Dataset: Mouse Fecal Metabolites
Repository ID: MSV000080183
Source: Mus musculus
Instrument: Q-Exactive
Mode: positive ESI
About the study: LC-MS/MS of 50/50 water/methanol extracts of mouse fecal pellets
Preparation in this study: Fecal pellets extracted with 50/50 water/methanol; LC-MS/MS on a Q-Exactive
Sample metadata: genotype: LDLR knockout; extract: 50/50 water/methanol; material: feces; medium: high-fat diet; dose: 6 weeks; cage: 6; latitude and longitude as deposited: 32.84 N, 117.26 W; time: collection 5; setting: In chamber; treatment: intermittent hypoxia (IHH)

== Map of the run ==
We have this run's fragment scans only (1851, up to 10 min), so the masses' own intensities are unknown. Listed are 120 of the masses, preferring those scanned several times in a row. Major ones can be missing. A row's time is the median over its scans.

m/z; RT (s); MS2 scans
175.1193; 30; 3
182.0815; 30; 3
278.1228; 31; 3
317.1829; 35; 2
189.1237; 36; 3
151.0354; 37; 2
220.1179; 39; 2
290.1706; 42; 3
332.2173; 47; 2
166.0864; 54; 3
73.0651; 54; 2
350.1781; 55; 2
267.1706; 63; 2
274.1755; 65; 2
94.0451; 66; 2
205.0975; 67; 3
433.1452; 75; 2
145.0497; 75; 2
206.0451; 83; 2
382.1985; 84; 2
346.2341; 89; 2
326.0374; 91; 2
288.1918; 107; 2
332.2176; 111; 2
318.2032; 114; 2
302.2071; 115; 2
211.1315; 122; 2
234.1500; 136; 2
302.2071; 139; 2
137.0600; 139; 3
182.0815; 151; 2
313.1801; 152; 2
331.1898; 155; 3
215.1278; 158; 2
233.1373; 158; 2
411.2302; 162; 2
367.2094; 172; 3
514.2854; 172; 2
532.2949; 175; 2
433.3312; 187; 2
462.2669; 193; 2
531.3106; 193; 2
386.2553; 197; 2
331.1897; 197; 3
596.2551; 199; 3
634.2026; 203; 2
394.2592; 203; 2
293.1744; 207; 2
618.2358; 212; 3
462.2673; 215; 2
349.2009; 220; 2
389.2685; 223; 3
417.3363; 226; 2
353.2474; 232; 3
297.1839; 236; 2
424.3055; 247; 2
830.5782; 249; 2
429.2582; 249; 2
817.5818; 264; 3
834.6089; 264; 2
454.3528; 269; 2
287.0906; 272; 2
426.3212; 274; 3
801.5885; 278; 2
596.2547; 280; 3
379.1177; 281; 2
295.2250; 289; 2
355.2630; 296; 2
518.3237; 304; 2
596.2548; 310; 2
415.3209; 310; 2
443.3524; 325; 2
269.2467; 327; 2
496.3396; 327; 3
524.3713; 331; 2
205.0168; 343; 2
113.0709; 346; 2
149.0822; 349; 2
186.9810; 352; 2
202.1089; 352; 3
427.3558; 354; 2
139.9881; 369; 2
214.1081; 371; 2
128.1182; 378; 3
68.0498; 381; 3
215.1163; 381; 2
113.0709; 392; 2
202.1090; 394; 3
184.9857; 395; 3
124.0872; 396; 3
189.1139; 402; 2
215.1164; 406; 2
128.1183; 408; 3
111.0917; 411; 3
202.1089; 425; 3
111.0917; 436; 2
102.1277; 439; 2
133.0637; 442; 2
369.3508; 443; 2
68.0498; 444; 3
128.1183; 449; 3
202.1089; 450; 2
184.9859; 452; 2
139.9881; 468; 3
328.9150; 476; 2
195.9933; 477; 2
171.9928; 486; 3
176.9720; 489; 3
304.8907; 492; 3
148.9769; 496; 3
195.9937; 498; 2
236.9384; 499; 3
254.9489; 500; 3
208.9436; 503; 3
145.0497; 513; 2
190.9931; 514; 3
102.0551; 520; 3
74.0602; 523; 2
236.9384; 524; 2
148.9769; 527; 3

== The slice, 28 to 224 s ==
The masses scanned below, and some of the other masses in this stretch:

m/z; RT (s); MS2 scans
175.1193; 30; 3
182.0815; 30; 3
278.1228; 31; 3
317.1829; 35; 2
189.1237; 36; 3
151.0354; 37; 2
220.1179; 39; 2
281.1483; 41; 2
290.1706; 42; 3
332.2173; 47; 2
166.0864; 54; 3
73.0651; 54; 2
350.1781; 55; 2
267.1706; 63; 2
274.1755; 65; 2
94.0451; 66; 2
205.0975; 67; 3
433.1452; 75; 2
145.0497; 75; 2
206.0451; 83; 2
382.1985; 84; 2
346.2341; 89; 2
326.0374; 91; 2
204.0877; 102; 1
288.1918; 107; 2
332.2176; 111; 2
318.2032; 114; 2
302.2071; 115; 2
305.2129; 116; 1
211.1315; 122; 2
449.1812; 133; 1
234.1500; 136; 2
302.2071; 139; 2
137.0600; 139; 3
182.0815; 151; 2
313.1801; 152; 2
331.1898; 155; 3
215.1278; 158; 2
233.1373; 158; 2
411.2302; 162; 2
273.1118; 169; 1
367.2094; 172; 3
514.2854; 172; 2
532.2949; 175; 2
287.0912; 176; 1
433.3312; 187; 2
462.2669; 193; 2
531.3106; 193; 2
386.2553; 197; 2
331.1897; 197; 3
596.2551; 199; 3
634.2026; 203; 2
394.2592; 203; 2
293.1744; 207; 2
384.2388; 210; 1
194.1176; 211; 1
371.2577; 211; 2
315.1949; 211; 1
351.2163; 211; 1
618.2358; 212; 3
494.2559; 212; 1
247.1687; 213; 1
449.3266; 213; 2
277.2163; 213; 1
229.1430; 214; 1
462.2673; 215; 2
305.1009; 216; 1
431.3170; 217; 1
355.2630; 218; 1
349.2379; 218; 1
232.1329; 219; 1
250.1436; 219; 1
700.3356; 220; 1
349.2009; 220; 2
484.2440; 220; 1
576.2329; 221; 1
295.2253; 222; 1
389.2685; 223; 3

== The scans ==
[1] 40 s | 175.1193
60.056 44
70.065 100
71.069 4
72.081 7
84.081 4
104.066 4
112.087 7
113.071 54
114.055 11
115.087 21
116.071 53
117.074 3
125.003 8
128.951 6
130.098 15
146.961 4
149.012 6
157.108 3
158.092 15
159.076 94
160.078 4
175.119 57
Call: Composition C6H15N4O2+; not identified further. (p = 1.00) Likely class: Carboxylic acids and derivatives.

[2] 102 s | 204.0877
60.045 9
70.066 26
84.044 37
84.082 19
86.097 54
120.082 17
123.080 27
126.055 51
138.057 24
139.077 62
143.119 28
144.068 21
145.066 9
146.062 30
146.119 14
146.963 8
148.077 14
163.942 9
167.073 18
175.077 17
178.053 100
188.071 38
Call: Mass differences fit C2H4O2 to 144.068. Composition C8H14NO5+; not identified further. A better scan would help confirm this. Much of the strong signal is not assigned to this ion.

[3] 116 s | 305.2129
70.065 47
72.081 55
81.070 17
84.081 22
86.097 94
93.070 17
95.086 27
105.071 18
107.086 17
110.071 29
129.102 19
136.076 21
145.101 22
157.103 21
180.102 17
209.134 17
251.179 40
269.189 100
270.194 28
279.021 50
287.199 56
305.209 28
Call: By mass alone: 145.101 C11H13+, 95.086 C7H11+, 86.097 C5H12N+, 72.081 C4H10N+, 70.065 C4H8N+. Often a marker: 86.097 (leucine or isoleucine immonium), 70.065 (proline immonium); isomers are possible. Formula: undetermined. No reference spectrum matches.

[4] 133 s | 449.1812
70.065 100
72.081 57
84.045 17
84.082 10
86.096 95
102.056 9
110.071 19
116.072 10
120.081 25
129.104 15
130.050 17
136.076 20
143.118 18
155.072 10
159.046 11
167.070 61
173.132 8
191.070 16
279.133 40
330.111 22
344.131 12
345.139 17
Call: By mass alone: 130.050 C5H8NO3+, 120.081 C8H10N+, 86.096 C5H12N+, 72.081 C4H10N+, 70.065 C4H8N+. Often a marker: 120.081 (phenylalanine immonium), 86.096 (leucine or isoleucine immonium), 70.065 (proline immonium); isomers are possible. Tentative formulas, best first: C24H25N4O5+ 0.11. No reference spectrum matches.

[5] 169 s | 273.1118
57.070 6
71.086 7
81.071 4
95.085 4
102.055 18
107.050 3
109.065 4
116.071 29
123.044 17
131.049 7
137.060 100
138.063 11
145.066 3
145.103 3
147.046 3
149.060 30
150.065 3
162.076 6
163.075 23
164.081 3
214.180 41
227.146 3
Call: Possibly a dimer of the ion at 137.060. By mass alone: 116.071 C5H10NO2+, 102.055 C4H8NO2+, 71.086 C5H11+, 57.070 C4H9+. Formula: undetermined. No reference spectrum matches.

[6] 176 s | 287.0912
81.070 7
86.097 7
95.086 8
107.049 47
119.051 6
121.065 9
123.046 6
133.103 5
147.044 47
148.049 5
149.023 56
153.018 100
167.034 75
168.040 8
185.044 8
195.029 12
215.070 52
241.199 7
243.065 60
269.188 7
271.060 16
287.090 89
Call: Ion C16H15O5+, likely [M+H]+ of C16H14O5; structure open. (p = 0.71).
Structure candidates for C16H14O5 [M+H]+, most likely first: Sakuranetin, COc1cc(O)c2c(c1)OC(c1ccc(O)cc1)CC2=O 0.08; Helichrysetin, COc1cc(O)cc(O)c1C(=O)C=Cc1ccc(O)cc1 0.04; none of these 0.88

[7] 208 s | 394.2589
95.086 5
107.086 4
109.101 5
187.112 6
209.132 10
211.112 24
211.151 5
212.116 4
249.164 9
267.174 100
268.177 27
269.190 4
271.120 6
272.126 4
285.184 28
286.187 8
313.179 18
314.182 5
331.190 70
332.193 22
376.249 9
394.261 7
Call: Composition C22H36NO5+; not identified further. (p = 0.99) Likely class: Prenol lipids.

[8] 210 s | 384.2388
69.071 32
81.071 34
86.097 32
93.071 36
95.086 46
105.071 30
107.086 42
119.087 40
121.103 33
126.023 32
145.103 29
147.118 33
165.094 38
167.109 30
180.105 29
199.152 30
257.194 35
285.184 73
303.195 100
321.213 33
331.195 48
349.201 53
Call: Composition C20H34NO6+; not identified further. (p = 1.00)

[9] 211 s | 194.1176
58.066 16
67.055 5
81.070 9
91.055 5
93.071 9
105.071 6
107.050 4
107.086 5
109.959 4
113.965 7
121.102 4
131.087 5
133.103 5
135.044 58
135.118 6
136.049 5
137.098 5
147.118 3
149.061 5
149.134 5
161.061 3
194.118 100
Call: Composition C11H16NO2+; not identified further. (p = 1.00)

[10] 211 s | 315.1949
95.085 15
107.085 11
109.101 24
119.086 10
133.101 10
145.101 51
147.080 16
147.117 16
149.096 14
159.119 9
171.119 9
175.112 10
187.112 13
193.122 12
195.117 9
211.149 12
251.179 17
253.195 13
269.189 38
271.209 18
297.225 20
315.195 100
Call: Composition C20H27O3+; not identified further. (p = 1.00)

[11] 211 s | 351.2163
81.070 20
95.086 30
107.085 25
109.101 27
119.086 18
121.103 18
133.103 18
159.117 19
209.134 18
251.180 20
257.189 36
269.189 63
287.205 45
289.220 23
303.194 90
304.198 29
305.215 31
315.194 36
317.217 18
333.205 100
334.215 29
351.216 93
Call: Ion C20H31O5+, likely [M+H]+ of C20H30O5; structure open. (p = 0.93)

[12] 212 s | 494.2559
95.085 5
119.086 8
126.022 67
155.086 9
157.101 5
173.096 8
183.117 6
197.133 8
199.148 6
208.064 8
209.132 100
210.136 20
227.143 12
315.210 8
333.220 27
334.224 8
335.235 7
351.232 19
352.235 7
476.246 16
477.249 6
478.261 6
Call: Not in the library, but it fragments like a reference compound (CC(CCC(=O)NCCS(=O)(=O)O)C1CCC2C3C=CC4CC(=O)CCC4(C)C3CC(O)C12C) offset by -2.0157 = -H2. (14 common, 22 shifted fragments) That gives C26H39NO6S ([M+H]+). Likely change: two fewer hydrogens (one more ring or double bond). The formula is firmer than the structure.

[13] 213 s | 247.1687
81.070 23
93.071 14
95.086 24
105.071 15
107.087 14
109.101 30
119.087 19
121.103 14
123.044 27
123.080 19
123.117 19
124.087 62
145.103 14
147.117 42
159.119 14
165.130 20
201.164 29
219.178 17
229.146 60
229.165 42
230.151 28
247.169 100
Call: Composition C16H23O2+; not identified further. (p = 0.98)

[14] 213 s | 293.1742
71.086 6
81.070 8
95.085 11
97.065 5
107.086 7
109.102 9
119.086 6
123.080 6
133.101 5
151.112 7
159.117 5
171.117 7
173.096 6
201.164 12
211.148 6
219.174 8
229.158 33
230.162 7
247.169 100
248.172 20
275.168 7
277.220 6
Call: Ion C17H25O4+, likely [M+H]+ of C17H24O4; structure open. (p = 0.97).
Structure candidates for C17H24O4 [M+H]+, most likely first: Aquilarabietic acid K, CC1(C(=O)O)CCCC2(C)C3CCC(=O)CC3C(=O)CC12 0.40; CC1(C(=O)O)CCCC2(C)C1CCC13OC1C(=O)CCC23 0.06; CC1(C(=O)O)CCCC2(C)C1CCC1=CC(=O)CCC12O 0.05; none of these 0.49

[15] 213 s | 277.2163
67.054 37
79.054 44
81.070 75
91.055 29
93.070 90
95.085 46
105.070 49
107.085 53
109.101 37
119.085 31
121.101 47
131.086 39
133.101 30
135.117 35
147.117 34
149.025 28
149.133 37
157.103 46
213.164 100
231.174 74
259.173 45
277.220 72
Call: The ion is best explained as C18H29O2+.

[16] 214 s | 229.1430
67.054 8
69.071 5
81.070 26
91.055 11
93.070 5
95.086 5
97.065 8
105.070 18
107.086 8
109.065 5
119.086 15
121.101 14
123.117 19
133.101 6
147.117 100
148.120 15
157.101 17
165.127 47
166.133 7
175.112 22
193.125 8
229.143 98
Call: Composition C12H21O4+; not identified further. (p = 1.00)

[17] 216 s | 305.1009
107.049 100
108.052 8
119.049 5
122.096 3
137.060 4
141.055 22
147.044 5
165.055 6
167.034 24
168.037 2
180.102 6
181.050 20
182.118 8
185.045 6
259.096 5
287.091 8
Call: Ion C16H17O6+, likely [M+H]+ of C16H16O6; structure open. (p = 1.00).
Structure candidates for C16H16O6 [M+H]+, most likely first: COc1cc(O)c(C(=O)C(O)Cc2ccc(O)cc2)c(O)c1 0.23; COc1cc(O)cc(O)c1C(=O)C(O)Cc1ccc(O)cc1 0.09; none of these 0.68

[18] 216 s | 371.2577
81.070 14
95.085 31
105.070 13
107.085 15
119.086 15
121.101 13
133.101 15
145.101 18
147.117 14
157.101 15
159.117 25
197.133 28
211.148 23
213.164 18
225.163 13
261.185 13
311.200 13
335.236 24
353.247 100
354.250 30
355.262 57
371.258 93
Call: Composition C24H35O3+; not identified further. (p = 1.00) Likely class: Steroids and steroid derivatives.

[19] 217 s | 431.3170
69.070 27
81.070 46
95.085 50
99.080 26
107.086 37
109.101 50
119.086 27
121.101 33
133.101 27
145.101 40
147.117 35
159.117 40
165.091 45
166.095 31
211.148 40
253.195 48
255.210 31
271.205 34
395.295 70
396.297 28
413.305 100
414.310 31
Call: Composition C27H43O4+; not identified further. (p = 1.00) Likely class: Steroids and steroid derivatives.

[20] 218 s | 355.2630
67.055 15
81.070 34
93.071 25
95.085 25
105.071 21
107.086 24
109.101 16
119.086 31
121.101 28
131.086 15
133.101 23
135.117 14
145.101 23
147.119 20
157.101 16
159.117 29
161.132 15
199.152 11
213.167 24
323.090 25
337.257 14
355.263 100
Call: Composition C24H35O2+; not identified further. (p = 1.00)

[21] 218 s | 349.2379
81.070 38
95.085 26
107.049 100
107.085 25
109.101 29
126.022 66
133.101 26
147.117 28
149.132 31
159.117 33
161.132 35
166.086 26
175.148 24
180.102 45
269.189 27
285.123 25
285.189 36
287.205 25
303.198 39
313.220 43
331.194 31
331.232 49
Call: Composition C21H33O4+; not identified further. (p = 0.97).
Structure candidates, most likely first: Alfadolone, CC12CC(=O)C3C(CCC4CC(O)CCC43C)C1CCC2C(=O)CO as [M+H]+ 0.23; CC(=O)C1(O)CCC2C3CCC4CC(O)CCC4(C)C3C(=O)CC21C as [M+H]+ 0.07; 5beta-dihydrocorticosterone, CC12CC(O)C3C(CCC4CC(=O)CCC43C)C1CCC2C(=O)CO as [M+H]+ 0.05; CC12CCC(O)CC1CCC1C2C(O)CC2(C)C1CCC2(O)C(=O)CO as [M+H-H2O]+ 0.04; none of these 0.61

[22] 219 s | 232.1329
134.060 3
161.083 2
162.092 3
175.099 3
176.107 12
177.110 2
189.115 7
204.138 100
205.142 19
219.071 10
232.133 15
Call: Composition C14H18NO2+; not identified further. (p = 1.00)

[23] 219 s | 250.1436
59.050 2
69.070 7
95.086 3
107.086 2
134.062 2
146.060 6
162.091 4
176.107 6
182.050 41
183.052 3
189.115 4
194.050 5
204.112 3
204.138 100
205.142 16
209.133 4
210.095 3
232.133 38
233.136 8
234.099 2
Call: Composition C14H20NO3+; not identified further. (p = 1.00)

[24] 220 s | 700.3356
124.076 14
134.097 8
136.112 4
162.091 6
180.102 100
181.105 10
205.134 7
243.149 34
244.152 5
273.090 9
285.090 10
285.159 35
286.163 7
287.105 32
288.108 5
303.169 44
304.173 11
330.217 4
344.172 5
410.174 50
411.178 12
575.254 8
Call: Ion C35H50N5O8S+, likely [M+H]+ of C35H49N5O8S; structure open. (p = 0.93).
Structure candidates for C35H49N5O8S [M+H]+, most likely first: CCC1=C(C)C(Cc2[nH]c(Cc3[nH]c(CC4NC(=O)C(C)=C4CC)c(C)c3CCC(=O)O)c(CCC(=O)NCCS(=O)(=O)O)c2C)NC1=O (in silico) 0.06; CCC1=C(C)C(Cc2[nH]c(Cc3[nH]c(CC4NC(=O)C(C)=C4CC)c(C)c3CCC(=O)NCCS(=O)(=O)O)c(CCC(=O)O)c2C)NC1=O (in silico) 0.05; none of these 0.89

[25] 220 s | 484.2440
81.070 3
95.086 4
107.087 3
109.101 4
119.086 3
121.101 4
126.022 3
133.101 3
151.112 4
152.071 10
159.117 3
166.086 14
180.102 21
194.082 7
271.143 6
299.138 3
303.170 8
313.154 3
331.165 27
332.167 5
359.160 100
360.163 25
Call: Ion C26H34N3O6+, likely [M+H]+ of C26H33N3O6; structure open. (p = 0.92) Likely class: Tetrapyrroles and derivatives.

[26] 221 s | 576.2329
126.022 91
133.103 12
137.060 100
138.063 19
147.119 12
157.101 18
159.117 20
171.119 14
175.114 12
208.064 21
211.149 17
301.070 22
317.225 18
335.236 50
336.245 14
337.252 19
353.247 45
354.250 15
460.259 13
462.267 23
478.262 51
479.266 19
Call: Composition C26H42NO9S2+; not identified further. (p = 0.99) Likely class: Steroids and steroid derivatives.

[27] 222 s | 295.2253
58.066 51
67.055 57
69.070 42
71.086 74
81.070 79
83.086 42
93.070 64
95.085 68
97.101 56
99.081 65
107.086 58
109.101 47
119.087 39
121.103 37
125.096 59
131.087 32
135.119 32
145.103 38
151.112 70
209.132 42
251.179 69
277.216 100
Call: Composition C18H31O3+; not identified further. (p = 1.00)

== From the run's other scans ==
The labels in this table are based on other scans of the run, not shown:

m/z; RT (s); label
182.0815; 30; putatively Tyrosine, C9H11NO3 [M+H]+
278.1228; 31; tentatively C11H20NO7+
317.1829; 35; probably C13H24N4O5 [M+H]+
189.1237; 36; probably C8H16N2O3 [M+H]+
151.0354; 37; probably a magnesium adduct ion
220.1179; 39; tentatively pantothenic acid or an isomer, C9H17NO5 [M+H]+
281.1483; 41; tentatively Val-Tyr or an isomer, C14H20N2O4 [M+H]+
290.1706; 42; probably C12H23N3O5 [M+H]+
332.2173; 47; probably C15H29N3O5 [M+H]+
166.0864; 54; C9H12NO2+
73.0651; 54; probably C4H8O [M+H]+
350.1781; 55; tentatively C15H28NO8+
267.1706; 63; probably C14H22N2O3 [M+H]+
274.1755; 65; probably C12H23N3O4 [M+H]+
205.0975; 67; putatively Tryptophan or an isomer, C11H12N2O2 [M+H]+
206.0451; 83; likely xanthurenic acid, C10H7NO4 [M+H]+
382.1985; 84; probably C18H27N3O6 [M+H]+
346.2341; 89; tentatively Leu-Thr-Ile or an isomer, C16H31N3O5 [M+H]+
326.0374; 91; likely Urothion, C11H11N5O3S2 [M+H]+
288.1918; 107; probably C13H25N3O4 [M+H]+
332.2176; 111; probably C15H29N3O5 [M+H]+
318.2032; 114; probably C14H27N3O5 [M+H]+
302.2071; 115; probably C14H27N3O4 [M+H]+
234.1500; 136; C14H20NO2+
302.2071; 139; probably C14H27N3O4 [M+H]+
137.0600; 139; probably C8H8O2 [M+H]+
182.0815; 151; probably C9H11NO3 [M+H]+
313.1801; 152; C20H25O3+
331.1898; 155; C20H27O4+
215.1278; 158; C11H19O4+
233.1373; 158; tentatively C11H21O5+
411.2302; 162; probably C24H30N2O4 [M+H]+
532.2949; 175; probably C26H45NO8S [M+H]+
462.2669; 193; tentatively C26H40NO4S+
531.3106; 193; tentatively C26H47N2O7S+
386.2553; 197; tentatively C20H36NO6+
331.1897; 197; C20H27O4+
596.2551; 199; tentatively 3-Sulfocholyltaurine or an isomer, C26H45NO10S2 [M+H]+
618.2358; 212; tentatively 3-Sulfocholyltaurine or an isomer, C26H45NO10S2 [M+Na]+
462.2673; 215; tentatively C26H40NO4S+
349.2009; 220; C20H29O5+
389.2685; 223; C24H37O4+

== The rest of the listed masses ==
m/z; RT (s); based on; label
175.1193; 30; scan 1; C6H15N4O2+
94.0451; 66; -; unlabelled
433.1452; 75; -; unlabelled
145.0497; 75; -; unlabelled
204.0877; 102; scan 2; probably C8H14NO5+ (the spectrum may be mixed)
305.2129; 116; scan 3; unlabelled
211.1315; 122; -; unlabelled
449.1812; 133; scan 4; unlabelled
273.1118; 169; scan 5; unlabelled
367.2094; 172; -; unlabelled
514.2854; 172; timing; probably [M+H-H2O]+ of the molecule that gives 532.2949 (C26H45NO8S)
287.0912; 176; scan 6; probably C16H14O5 [M+H]+
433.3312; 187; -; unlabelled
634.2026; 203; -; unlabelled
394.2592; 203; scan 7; C22H36NO5+
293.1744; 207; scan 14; probably C17H24O4 [M+H]+
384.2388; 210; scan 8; C20H34NO6+
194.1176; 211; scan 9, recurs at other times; C11H16NO2+ (perhaps background, or a peak's tail)
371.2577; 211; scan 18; C24H35O3+
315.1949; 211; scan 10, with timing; probably [M+H-2H2O]+ of the molecule that gives 351.2163 (C20H30O5)
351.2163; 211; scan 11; probably C20H30O5 [M+H]+
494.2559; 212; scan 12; probably C26H39NO6S [M+H]+
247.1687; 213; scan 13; C16H23O2+
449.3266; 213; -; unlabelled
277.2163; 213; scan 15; C18H29O2+
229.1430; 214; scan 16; C12H21O4+
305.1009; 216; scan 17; probably C16H16O6 [M+H]+
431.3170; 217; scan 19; C27H43O4+
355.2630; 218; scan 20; C24H35O2+
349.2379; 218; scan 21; C21H33O4+
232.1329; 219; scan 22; C14H18NO2+
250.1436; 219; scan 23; C14H20NO3+
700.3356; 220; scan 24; probably C35H49N5O8S [M+H]+
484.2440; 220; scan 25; probably C26H33N3O6 [M+H]+
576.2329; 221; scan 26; C26H42NO9S2+
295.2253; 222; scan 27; C18H31O3+

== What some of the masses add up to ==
- At 175 s, 2 masses probably come from one molecule, C26H45NO8S: 532.2949 [M+H]+ and 514.2854 [M+H-H2O]+.
- At 211 s, 2 masses probably come from one molecule, C20H30O5: 351.2163 [M+H]+ and 315.1949 [M+H-2H2O]+.